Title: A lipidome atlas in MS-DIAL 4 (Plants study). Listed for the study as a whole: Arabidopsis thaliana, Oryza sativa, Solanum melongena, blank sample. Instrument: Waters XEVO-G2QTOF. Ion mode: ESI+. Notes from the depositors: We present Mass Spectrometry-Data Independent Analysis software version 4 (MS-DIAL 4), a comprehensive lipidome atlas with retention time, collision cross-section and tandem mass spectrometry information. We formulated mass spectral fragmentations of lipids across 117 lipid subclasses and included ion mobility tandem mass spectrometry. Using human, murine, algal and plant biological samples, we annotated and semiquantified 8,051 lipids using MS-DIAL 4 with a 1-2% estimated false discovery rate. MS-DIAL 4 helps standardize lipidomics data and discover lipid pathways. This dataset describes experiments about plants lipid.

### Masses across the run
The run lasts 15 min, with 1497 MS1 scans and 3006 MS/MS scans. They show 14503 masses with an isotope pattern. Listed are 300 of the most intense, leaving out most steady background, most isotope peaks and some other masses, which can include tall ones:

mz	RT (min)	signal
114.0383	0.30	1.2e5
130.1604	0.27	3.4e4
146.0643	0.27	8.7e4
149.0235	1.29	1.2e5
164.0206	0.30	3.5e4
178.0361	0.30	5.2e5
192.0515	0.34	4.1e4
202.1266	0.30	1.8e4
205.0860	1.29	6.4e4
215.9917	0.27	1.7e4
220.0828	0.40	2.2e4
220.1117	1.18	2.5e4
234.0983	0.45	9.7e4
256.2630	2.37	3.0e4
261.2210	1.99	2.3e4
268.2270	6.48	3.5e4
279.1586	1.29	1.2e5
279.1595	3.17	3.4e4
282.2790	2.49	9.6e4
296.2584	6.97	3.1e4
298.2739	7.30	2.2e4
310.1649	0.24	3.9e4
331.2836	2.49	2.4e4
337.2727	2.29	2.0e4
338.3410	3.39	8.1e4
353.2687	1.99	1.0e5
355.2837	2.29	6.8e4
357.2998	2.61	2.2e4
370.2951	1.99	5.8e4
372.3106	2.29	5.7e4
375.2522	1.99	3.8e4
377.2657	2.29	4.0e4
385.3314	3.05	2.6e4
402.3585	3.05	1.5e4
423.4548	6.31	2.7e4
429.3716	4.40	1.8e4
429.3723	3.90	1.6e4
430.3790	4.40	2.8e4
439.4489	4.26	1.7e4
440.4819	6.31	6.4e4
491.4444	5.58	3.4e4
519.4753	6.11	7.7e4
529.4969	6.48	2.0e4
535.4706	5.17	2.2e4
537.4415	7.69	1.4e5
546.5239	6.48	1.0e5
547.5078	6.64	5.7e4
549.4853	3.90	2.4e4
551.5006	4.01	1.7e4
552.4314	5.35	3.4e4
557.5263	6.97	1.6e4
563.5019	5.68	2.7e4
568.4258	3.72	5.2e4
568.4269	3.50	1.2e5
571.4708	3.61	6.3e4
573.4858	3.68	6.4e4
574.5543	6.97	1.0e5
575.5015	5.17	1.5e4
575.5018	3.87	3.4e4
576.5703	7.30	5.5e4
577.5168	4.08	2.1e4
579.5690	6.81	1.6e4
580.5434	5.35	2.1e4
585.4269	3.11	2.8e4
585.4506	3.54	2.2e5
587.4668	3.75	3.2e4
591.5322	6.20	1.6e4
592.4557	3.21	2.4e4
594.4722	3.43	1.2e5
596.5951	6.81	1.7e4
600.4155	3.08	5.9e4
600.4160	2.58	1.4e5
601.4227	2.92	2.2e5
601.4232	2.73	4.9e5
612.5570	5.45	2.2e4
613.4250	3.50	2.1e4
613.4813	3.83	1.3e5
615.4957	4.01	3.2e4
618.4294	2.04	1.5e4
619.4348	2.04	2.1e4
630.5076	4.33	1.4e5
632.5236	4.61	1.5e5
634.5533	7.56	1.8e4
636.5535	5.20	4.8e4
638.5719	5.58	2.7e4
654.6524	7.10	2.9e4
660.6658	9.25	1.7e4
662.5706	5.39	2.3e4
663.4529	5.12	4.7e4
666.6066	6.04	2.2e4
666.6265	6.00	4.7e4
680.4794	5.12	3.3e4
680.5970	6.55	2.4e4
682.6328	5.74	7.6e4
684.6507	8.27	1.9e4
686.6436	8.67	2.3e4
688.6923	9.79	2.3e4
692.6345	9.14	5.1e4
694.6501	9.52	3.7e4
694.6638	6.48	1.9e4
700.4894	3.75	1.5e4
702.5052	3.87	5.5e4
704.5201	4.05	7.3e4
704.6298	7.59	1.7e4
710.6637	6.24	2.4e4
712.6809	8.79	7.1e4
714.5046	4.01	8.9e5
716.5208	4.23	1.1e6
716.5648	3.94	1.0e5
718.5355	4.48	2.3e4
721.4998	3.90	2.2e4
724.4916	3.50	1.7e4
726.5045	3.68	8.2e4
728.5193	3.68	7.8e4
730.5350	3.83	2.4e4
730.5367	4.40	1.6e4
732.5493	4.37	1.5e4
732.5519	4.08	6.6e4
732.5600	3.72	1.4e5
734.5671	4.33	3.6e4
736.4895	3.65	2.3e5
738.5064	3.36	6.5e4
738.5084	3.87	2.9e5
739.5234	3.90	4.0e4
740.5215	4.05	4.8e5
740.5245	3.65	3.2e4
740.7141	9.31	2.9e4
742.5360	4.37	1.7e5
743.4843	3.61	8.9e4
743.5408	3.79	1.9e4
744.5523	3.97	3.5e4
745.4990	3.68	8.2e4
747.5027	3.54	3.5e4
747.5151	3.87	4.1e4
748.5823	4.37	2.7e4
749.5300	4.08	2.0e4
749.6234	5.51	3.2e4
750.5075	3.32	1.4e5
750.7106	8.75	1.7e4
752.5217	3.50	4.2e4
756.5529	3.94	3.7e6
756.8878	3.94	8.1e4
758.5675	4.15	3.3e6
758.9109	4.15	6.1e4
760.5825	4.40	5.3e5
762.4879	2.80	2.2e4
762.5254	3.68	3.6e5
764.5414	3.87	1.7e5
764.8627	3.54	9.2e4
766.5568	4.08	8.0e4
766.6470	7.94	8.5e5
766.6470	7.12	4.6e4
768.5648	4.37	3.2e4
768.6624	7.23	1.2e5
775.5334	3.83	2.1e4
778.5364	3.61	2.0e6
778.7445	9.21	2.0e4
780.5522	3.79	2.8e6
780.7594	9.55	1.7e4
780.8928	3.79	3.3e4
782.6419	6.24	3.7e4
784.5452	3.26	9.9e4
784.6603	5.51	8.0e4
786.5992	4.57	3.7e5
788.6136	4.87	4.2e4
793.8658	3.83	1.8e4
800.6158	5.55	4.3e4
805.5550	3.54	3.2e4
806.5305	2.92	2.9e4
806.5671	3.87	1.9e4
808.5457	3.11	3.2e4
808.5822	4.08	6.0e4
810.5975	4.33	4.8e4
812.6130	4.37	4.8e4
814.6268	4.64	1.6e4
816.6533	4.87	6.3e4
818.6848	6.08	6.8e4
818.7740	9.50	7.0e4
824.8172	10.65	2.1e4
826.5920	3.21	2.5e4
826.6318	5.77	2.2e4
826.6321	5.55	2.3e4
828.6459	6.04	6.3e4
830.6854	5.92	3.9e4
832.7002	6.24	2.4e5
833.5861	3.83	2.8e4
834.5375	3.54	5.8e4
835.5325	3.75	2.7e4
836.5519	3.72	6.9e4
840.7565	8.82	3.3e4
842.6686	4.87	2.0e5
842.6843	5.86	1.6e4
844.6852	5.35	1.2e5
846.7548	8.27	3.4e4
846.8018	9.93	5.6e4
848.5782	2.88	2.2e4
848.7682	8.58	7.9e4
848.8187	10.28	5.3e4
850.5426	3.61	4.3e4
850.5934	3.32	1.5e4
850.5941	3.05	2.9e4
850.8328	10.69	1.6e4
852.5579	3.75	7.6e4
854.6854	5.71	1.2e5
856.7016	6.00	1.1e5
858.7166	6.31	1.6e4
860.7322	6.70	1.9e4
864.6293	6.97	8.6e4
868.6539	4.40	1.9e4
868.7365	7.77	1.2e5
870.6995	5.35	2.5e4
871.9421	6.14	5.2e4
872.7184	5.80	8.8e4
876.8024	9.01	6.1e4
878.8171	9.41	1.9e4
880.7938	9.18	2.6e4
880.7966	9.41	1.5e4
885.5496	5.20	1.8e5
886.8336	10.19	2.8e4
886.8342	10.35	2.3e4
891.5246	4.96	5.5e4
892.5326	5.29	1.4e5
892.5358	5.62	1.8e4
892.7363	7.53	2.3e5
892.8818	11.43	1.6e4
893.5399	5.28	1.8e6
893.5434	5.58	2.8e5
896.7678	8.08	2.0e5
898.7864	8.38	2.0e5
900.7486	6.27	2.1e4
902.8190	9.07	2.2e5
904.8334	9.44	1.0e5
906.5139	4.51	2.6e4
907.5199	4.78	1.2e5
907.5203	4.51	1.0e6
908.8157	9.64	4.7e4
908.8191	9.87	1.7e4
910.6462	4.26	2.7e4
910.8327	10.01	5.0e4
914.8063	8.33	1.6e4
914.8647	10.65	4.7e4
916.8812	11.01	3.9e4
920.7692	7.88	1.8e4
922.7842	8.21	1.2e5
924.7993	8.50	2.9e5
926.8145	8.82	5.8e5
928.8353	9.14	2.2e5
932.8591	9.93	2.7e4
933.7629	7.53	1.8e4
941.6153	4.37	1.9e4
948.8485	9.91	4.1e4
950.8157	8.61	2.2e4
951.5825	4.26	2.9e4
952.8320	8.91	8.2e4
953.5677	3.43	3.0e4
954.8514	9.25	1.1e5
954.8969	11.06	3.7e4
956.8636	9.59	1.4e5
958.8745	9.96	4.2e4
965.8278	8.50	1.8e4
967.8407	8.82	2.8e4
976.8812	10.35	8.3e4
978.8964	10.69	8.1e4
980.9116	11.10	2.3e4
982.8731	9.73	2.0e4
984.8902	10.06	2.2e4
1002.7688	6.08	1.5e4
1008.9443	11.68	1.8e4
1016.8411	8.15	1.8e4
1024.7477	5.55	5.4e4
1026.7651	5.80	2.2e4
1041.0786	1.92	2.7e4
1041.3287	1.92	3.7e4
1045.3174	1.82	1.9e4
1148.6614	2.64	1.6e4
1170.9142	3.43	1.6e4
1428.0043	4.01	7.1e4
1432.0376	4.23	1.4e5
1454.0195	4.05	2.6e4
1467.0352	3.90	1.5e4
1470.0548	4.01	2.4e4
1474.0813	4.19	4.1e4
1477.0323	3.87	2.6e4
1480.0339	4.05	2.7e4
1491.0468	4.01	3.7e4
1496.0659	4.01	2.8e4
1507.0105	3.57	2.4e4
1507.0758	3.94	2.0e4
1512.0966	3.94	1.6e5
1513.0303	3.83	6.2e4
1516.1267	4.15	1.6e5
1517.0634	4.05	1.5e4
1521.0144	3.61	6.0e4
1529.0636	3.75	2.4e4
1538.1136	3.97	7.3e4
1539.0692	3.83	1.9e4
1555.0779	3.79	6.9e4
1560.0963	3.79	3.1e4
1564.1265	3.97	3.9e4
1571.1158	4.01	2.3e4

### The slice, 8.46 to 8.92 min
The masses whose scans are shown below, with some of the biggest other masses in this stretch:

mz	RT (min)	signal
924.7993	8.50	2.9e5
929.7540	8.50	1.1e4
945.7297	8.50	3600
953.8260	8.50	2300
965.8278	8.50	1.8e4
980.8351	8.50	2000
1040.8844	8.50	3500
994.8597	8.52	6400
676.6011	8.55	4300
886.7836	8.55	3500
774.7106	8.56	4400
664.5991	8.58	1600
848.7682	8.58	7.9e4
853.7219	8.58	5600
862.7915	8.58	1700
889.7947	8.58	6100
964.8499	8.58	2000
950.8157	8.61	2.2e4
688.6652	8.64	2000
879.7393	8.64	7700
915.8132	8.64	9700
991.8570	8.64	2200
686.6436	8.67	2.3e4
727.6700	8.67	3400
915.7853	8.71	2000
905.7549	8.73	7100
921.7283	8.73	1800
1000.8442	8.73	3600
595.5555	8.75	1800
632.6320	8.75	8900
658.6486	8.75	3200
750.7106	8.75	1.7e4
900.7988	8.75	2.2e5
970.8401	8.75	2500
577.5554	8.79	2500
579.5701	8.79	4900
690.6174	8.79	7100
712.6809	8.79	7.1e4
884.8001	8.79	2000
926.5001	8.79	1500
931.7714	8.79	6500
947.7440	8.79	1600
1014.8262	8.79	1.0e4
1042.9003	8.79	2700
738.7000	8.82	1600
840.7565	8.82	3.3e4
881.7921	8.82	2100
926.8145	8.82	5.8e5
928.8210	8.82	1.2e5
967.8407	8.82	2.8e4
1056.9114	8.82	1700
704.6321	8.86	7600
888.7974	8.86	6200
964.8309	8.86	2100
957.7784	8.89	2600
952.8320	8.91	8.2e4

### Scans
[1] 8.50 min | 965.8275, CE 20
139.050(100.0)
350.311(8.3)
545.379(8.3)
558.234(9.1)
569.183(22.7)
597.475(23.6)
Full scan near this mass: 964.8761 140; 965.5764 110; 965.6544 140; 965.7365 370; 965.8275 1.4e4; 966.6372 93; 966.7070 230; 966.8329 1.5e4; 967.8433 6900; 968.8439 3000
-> Ion formula C61H109N2O6+; adduct and structure open. This ion alone may not settle the call. Estimated probability 0.94.
Annotated peaks: m/z 139.050 C6H7N2O2+; m/z 545.379 C33H53O6+

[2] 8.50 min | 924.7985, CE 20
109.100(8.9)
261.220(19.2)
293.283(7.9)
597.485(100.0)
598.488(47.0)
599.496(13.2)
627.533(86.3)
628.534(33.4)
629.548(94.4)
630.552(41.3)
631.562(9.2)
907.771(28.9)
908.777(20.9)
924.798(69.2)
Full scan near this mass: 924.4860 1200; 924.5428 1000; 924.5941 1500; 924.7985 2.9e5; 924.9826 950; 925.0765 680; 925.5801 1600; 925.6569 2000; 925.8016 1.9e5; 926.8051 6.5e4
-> Ion formula C59H106NO6+; adduct and structure open. Estimated probability 1.00. Class: Glycerolipids.
Annotated peaks: m/z 261.220 C18H29O+; m/z 293.283 C20H37O+; m/z 597.485 C39H65O4+; m/z 627.533 C41H71O4+; m/z 629.548 C41H73O4+; m/z 631.562 C41H75O4+; m/z 907.771 C59H103O6+ (NH3 lost); m/z 924.798 C59H106NO6+ precursor

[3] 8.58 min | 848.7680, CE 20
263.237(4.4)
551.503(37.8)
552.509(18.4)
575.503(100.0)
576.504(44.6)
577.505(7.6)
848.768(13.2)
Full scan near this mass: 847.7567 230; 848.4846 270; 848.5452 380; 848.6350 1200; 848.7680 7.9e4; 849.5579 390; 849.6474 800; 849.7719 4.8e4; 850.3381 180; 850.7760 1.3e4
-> Level 3: TG 50:2 | C53H98O6 | [M+NH4]+.
Annotated peaks: m/z 263.237 C18H31O+; m/z 551.503 C35H67O4+; m/z 575.503 C37H67O4+; m/z 848.768 C53H102NO6+ precursor

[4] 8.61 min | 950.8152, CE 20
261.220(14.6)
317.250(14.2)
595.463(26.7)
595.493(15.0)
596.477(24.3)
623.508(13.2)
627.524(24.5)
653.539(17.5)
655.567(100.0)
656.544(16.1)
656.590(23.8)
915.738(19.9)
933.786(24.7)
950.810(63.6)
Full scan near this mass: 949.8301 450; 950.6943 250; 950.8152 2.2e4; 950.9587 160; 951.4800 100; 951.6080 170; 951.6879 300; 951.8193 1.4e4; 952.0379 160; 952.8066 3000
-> Ion formula C61H108NO6+; adduct and structure open. Estimated probability 0.99.
Annotated peaks: m/z 261.220 C18H29O+; m/z 595.493 C36H67O6+; m/z 623.508 C41H67O4+; m/z 655.567 C43H75O4+; m/z 933.786 C61H105O6+ (NH3 lost); m/z 950.810 C61H108NO6+ precursor

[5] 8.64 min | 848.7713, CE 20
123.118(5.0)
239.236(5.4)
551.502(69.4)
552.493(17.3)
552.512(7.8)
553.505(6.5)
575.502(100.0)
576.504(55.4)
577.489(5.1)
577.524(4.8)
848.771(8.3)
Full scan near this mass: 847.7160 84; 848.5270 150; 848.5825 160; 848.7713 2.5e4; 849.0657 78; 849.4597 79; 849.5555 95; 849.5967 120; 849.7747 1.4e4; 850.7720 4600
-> Lipid: TG 50:2 (C53H98O6, [M+NH4]+). Only the total of carbons and double bonds is known.
Annotated peaks: m/z 123.118 C9H15+; m/z 239.236 C16H31O+; m/z 551.502 C35H67O4+; m/z 575.502 C37H67O4+; m/z 848.771 C53H102NO6+ precursor

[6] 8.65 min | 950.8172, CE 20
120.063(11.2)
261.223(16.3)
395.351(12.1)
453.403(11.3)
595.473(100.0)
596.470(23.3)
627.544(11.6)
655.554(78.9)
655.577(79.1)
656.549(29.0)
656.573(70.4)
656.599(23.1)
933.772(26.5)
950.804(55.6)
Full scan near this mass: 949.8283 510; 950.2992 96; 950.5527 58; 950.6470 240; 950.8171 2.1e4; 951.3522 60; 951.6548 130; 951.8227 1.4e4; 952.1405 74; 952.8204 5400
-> Ion formula C61H108NO6+; adduct and structure open. Estimated probability 0.97.
Annotated peaks: m/z 395.351 C25H47O3+; m/z 595.473 C39H63O4+; m/z 596.470 C38H62NO4+; m/z 656.599 C43H78NO3+

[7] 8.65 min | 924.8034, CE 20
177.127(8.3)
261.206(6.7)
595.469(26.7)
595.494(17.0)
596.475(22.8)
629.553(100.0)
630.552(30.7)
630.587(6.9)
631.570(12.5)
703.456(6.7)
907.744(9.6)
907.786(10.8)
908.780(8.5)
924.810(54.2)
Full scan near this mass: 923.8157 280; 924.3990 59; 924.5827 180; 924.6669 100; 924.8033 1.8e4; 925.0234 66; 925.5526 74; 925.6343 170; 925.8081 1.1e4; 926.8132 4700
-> Level 3: TG 56:6 | C59H102O6 | [M+NH4]+.
Annotated peaks: m/z 177.127 C12H17O+; m/z 261.206 C14H29O4+; m/z 595.469 C39H63O4+; m/z 595.494 C36H67O6+; m/z 629.553 C41H73O4+; m/z 924.810 C59H106NO6+ precursor

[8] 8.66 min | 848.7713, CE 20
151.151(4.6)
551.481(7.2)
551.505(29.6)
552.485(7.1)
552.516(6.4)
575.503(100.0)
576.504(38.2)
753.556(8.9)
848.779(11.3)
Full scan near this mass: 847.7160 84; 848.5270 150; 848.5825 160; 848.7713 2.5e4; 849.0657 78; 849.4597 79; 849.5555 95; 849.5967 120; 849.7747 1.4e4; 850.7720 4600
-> Lipid: TG 50:2 (C53H98O6, [M+NH4]+). Sum composition; the individual chains are not resolved.
Annotated peaks: m/z 551.505 C35H67O4+; m/z 575.503 C37H67O4+; m/z 848.779 C53H102NO6+ precursor

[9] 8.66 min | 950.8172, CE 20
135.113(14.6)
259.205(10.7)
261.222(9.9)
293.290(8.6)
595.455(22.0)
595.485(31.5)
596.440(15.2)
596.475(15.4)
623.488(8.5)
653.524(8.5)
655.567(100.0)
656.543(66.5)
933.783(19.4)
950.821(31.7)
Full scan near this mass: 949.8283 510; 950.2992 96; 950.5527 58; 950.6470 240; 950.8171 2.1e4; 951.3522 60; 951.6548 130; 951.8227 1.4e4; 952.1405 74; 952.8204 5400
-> Ion formula C61H108NO6+; adduct and structure open. Estimated probability 0.97.
Annotated peaks: m/z 259.205 C18H27O+; m/z 261.222 C18H29O+; m/z 655.567 C43H75O4+; m/z 933.783 C61H105O6+ (NH3 lost); m/z 950.821 C61H108NO6+ precursor

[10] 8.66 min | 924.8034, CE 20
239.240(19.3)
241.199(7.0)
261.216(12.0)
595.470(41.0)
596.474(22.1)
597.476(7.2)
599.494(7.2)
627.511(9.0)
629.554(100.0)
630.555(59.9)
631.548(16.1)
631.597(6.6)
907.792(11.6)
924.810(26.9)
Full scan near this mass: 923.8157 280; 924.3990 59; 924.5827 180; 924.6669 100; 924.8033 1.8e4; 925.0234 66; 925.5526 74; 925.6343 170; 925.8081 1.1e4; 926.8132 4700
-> Lipid: TG 56:6 (C59H102O6, [M+NH4]+). Sum composition; the individual chains are not resolved.
Annotated peaks: m/z 595.470 C39H63O4+; m/z 629.554 C41H73O4+; m/z 631.597 C42H79O3+; m/z 924.810 C59H106NO6+ precursor

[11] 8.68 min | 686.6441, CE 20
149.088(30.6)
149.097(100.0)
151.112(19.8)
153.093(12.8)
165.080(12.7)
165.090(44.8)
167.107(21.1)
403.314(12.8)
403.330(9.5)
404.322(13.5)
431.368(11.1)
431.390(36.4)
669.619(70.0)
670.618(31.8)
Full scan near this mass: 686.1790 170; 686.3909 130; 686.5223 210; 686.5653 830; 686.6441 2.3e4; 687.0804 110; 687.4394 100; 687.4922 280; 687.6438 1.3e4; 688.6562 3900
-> Likely formula C45H80O3 ([M+NH4]+, ion C45H84NO3+). Estimated probability 0.93.
Annotated peaks: m/z 149.097 C10H13O+; m/z 151.112 C10H15O+; m/z 165.090 C10H13O2+; m/z 167.107 C10H15O2+; m/z 431.390 C29H51O2+; m/z 669.619 C45H81O3+ (NH3 lost)
Structure candidates for C45H80O3 [M+NH4]+, most likely first: CCCCCCCCCCCCCCCC(=O)Oc1c(C)c(C)c2c(c1C)CCC(C)(CCCC(C)CCCC(C)CCCC(C)C)O2: 0.11; CCCCCCCCCCCCCCCCC1(C)CCc2c(C)c(OC(=O)CCCCCCCCCCCCCCC)c(C)c(C)c2O1: 0.11; something else: 0.78

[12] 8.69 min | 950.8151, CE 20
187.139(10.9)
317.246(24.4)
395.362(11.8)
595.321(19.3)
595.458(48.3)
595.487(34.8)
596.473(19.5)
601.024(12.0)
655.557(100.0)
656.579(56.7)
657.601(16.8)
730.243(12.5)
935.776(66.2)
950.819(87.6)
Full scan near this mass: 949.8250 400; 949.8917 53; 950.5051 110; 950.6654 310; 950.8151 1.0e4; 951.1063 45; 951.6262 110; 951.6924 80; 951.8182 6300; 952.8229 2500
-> Ion formula C61H108NO6+; adduct and structure open. Estimated probability 0.97.
Annotated peaks: m/z 317.246 C21H33O2+; m/z 656.579 C39H78NO6+; m/z 950.819 C61H108NO6+ precursor

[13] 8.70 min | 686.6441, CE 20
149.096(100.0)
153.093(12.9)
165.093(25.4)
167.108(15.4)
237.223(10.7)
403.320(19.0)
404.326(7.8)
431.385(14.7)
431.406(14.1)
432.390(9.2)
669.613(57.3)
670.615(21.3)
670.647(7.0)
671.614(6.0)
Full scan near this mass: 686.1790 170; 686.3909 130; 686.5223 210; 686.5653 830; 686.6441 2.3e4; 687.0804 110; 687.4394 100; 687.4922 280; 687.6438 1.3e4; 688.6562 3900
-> Ion formula C45H84NO3+; adduct and structure open. Estimated probability 0.97.
Annotated peaks: m/z 149.096 C10H13O+; m/z 237.223 C16H29O+; m/z 403.320 C26H43O3+; m/z 431.385 C29H51O2+; m/z 669.613 C45H81O3+ (NH3 lost)

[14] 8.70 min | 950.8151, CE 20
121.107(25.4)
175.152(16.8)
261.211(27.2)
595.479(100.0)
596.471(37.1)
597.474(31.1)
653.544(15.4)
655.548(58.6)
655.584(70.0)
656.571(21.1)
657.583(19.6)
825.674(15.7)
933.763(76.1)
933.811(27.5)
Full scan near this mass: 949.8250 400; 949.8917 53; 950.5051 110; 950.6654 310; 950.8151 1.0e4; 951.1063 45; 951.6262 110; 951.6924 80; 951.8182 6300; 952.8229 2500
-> Ion formula C61H108NO6+; adduct and structure open. Estimated probability 0.91.
Annotated peaks: m/z 596.471 C38H62NO4+; m/z 655.584 C40H79O6+; m/z 657.583 C43H77O4+

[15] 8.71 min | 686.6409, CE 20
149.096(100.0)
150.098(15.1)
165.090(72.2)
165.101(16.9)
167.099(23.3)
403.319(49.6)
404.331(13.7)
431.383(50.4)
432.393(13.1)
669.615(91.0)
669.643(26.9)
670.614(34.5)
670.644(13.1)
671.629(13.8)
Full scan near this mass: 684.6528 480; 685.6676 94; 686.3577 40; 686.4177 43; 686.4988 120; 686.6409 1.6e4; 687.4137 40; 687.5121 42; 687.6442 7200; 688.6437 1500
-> Ion formula C45H84NO3+; adduct and structure open. Estimated probability 0.97.
Annotated peaks: m/z 149.096 C10H13O+; m/z 165.090 C10H13O2+; m/z 403.319 C26H43O3+; m/z 669.615 C45H81O3+ (NH3 lost); m/z 670.614 C44H80NO3+ (CH4 lost)

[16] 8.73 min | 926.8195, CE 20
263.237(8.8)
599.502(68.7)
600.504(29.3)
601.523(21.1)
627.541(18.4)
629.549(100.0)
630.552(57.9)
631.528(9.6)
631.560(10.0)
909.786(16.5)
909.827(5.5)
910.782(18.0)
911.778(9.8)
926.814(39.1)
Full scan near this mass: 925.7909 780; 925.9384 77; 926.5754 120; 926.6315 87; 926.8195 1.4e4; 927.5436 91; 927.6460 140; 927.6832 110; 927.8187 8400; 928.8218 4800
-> Lipid: TG 56:5 (C59H104O6, [M+NH4]+).
Annotated peaks: m/z 263.237 C18H31O+; m/z 599.502 C39H67O4+; m/z 601.523 C39H69O4+; m/z 629.549 C41H73O4+; m/z 631.528 C40H71O5+; m/z 631.560 C41H75O4+; m/z 909.786 C59H105O6+ (NH3 lost); m/z 910.782 C58H104NO6+ (CH4 lost); m/z 926.814 C59H108NO6+ precursor

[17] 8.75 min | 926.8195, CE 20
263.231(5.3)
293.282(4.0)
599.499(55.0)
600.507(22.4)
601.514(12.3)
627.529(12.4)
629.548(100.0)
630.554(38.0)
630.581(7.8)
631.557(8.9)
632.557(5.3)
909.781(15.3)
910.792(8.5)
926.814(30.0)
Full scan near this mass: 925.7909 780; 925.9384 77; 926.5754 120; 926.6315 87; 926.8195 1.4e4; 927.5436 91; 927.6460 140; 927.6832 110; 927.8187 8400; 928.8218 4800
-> [M+NH4]+ of TG 56:5, C59H104O6 (rule-based lipid annotation). Only the total of carbons and double bonds is known.
Annotated peaks: m/z 293.282 C20H37O+; m/z 599.499 C39H67O4+; m/z 601.514 C39H69O4+; m/z 629.548 C41H73O4+; m/z 630.581 C41H76NO3+; m/z 910.792 C58H104NO6+ (CH4 lost); m/z 926.814 C59H108NO6+ precursor

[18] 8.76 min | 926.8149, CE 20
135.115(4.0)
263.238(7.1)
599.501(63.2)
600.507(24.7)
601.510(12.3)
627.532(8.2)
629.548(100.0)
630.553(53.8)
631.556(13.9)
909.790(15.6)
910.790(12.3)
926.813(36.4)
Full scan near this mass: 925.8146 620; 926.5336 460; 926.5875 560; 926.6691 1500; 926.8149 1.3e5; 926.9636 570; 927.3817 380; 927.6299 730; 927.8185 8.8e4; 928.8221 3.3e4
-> triacylglycerol; TG 56:5; C59H104O6; [M+NH4]+. Only the total of carbons and double bonds is known.
Annotated peaks: m/z 263.238 C18H31O+; m/z 599.501 C39H67O4+; m/z 627.532 C41H71O4+; m/z 629.548 C41H73O4+; m/z 909.790 C59H105O6+ (NH3 lost); m/z 910.790 C58H104NO6+ (CH4 lost); m/z 926.813 C59H108NO6+ precursor

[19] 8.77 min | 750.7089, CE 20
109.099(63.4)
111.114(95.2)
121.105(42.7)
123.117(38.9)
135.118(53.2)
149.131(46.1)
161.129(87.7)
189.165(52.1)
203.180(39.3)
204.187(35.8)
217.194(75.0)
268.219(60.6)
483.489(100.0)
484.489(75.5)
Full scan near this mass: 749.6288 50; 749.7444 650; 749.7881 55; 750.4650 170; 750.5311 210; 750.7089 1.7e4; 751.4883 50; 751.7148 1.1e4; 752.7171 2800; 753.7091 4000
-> Tentative composition C51H92NO2+. Estimated probability 0.55.
Annotated peaks: m/z 123.117 C9H15+; m/z 149.131 C11H17+; m/z 189.165 C14H21+; m/z 203.180 C15H23+; m/z 217.194 C16H25+; m/z 483.489 C35H63+; m/z 484.489 C34H62N+

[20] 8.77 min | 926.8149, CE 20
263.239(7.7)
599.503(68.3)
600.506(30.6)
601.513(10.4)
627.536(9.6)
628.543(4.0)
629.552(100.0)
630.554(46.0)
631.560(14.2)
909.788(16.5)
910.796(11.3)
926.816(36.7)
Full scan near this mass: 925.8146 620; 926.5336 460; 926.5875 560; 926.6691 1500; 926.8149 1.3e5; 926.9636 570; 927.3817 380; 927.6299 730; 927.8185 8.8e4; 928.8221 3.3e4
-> [M+NH4]+ of TG 56:5, C59H104O6 (rule-based lipid annotation). Only the total of carbons and double bonds is known.
Annotated peaks: m/z 263.239 C18H31O+; m/z 599.503 C39H67O4+; m/z 601.513 C39H69O4+; m/z 627.536 C41H71O4+; m/z 629.552 C41H73O4+; m/z 909.788 C59H105O6+ (NH3 lost); m/z 926.816 C59H108NO6+ precursor

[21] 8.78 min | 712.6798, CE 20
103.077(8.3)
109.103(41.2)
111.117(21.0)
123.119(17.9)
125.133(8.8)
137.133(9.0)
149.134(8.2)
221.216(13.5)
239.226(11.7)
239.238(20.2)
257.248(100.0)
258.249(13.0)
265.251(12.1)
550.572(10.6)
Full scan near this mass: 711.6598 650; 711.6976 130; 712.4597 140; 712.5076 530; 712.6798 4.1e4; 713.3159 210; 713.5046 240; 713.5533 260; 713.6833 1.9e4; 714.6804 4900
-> Tentative composition C44H90NO5+. This scan alone may not settle the call. Estimated probability 0.76.
Annotated peaks: m/z 111.117 C8H15+; m/z 125.133 C9H17+; m/z 137.133 C10H17+; m/z 149.134 C11H17+; m/z 239.238 C16H31O+; m/z 257.248 C16H33O2+; m/z 265.251 C18H33O+

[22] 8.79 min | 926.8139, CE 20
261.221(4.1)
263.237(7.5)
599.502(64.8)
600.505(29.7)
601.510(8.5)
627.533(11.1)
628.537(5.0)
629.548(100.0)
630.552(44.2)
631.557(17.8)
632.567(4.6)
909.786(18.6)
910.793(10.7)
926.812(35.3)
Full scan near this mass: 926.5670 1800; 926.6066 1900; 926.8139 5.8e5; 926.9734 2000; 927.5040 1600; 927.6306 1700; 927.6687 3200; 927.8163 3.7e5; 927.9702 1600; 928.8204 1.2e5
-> Lipid: TG 56:5 (C59H104O6, [M+NH4]+). Only the total of carbons and double bonds is known.
Annotated peaks: m/z 261.221 C18H29O+; m/z 263.237 C18H31O+; m/z 599.502 C39H67O4+; m/z 627.533 C41H71O4+; m/z 629.548 C41H73O4+; m/z 909.786 C59H105O6+ (NH3 lost); m/z 926.812 C59H108NO6+ precursor

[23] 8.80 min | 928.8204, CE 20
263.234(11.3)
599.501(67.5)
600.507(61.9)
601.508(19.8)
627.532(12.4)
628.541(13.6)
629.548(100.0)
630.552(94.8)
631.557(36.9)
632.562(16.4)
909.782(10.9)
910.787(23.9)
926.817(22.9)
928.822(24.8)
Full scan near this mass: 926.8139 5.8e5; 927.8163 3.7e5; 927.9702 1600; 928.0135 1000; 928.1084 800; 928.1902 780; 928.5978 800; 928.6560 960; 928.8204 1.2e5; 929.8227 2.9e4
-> Ion formula C59H108NO6+; adduct and structure open. Estimated probability 0.93. Class: Glycerolipids. The selected precursor is its M+2 isotope peak.

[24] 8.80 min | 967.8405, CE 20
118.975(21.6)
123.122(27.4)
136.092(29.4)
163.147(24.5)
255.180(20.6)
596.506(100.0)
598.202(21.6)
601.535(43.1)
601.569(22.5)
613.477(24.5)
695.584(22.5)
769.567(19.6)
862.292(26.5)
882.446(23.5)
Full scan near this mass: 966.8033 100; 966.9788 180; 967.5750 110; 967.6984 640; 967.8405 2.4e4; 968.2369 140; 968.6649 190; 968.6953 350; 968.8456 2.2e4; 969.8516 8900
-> Ion formula C61H111N2O6+; adduct and structure open. This ion alone may not settle the call. Estimated probability 0.98.
Annotated peaks: m/z 163.147 C12H19+; m/z 596.506 C39H66NO3+; m/z 601.535 C36H73O6+

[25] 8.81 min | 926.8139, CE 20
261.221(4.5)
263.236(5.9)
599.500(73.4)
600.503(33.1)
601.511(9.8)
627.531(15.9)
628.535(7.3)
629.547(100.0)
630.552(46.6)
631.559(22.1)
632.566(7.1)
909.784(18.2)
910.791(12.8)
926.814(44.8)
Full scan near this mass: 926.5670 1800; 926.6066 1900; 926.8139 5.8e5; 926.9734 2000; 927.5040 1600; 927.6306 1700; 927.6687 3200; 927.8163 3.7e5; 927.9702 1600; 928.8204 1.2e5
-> triacylglycerol; TG 56:5; C59H104O6; [M+NH4]+. Only the total of carbons and double bonds is known.
Annotated peaks: m/z 261.221 C18H29O+; m/z 263.236 C18H31O+; m/z 599.500 C39H67O4+; m/z 627.531 C41H71O4+; m/z 629.547 C41H73O4+; m/z 909.784 C59H105O6+ (NH3 lost); m/z 910.791 C58H104NO6+ (CH4 lost); m/z 926.814 C59H108NO6+ precursor

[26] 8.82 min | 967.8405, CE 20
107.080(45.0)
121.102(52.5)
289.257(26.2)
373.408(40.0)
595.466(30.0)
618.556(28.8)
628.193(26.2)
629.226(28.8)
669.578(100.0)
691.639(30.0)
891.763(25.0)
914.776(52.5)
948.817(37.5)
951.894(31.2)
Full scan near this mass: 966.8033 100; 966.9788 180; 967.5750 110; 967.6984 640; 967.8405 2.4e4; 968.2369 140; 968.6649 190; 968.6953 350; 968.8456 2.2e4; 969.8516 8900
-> Ion formula C61H111N2O6+; adduct and structure open. This ion alone may not settle the call. Estimated probability 0.98.
Annotated peaks: m/z 595.466 C34H63N2O6+

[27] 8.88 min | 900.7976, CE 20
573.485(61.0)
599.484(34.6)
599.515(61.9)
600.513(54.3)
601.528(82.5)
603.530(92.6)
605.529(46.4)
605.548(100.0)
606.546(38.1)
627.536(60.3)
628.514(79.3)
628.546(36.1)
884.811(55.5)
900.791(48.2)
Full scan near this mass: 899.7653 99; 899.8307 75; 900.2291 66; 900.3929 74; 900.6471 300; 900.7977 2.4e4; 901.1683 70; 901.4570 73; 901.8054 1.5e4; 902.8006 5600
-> Ion formula C57H106NO6+; adduct and structure open. Estimated probability 0.94.
Annotated peaks: m/z 573.485 C37H65O4+; m/z 603.530 C39H71O4+; m/z 605.548 C39H73O4+; m/z 606.546 C38H72NO4+; m/z 627.536 C41H71O4+; m/z 628.546 C37H74NO6+; m/z 900.791 C57H106NO6+ precursor

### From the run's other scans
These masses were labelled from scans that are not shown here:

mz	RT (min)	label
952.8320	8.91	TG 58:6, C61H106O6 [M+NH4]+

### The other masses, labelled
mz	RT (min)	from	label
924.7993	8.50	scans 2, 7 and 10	TG 56:6, C59H102O6 [M+NH4]+
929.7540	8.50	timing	probably [M+Na]+ of the molecule that gives 924.7993 (TG 56:6)
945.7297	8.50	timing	probably [M+K]+ of the molecule that gives 924.7993 (TG 56:6)
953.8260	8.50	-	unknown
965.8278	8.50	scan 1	probably C61H109N2O6+
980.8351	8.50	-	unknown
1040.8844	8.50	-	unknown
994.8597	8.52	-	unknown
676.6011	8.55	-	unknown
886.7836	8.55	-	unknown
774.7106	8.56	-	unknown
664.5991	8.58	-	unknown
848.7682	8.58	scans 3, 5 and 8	TG 50:2, C53H98O6 [M+NH4]+
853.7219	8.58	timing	probably [M+Na]+ of the molecule that gives 848.7682 (TG 50:2)
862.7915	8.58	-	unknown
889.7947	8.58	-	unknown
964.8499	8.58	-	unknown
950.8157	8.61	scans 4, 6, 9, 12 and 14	C61H108NO6+
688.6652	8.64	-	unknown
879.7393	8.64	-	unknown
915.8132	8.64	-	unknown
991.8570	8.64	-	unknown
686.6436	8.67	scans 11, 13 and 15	probably C45H80O3 [M+NH4]+
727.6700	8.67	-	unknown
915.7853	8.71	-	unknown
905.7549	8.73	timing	probably [M+Na]+ of the molecule that gives 900.7988 (C57H102O6)
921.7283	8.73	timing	probably [M+K]+ of the molecule that gives 900.7988 (C57H102O6)
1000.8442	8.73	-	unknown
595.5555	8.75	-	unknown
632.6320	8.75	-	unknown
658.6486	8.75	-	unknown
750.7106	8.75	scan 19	tentatively C51H92NO2+
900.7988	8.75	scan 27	C57H106NO6+, which with 905.7549 and 921.7283 fits [M+NH4]+ of C57H102O6
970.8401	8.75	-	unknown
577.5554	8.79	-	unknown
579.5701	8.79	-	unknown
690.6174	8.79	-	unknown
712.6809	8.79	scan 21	tentatively C44H90NO5+
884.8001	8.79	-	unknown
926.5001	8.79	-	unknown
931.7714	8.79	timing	probably [M+Na]+ of the molecule that gives 926.8145 (TG 56:5)
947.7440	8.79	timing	probably [M+K]+ of the molecule that gives 926.8145 (TG 56:5)
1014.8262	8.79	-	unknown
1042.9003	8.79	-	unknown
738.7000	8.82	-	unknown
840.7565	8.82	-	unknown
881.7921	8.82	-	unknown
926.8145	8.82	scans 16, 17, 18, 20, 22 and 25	TG 56:5, C59H104O6 [M+NH4]+
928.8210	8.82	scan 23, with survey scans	probably an isotope peak of 926.8145
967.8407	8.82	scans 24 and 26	probably C61H111N2O6+
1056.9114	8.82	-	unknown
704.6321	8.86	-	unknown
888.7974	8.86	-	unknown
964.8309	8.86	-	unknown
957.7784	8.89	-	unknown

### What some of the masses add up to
- At 8.50 min, 3 masses probably come from one molecule, TG 56:6 (C59H102O6): 924.7993 [M+NH4]+, 929.7540 [M+Na]+ and 945.7297 [M+K]+.
- At 8.58 min, 2 masses probably come from one molecule, TG 50:2 (C53H98O6): 848.7682 [M+NH4]+ and 853.7219 [M+Na]+.
- At 8.75 min, 3 masses probably come from one molecule, C57H102O6: 900.7988 [M+NH4]+, 905.7549 [M+Na]+ and 921.7283 [M+K]+.
- At 8.82 min, 3 masses probably come from one molecule, TG 56:5 (C59H104O6): 926.8145 [M+NH4]+, 931.7714 [M+Na]+ and 947.7440 [M+K]+.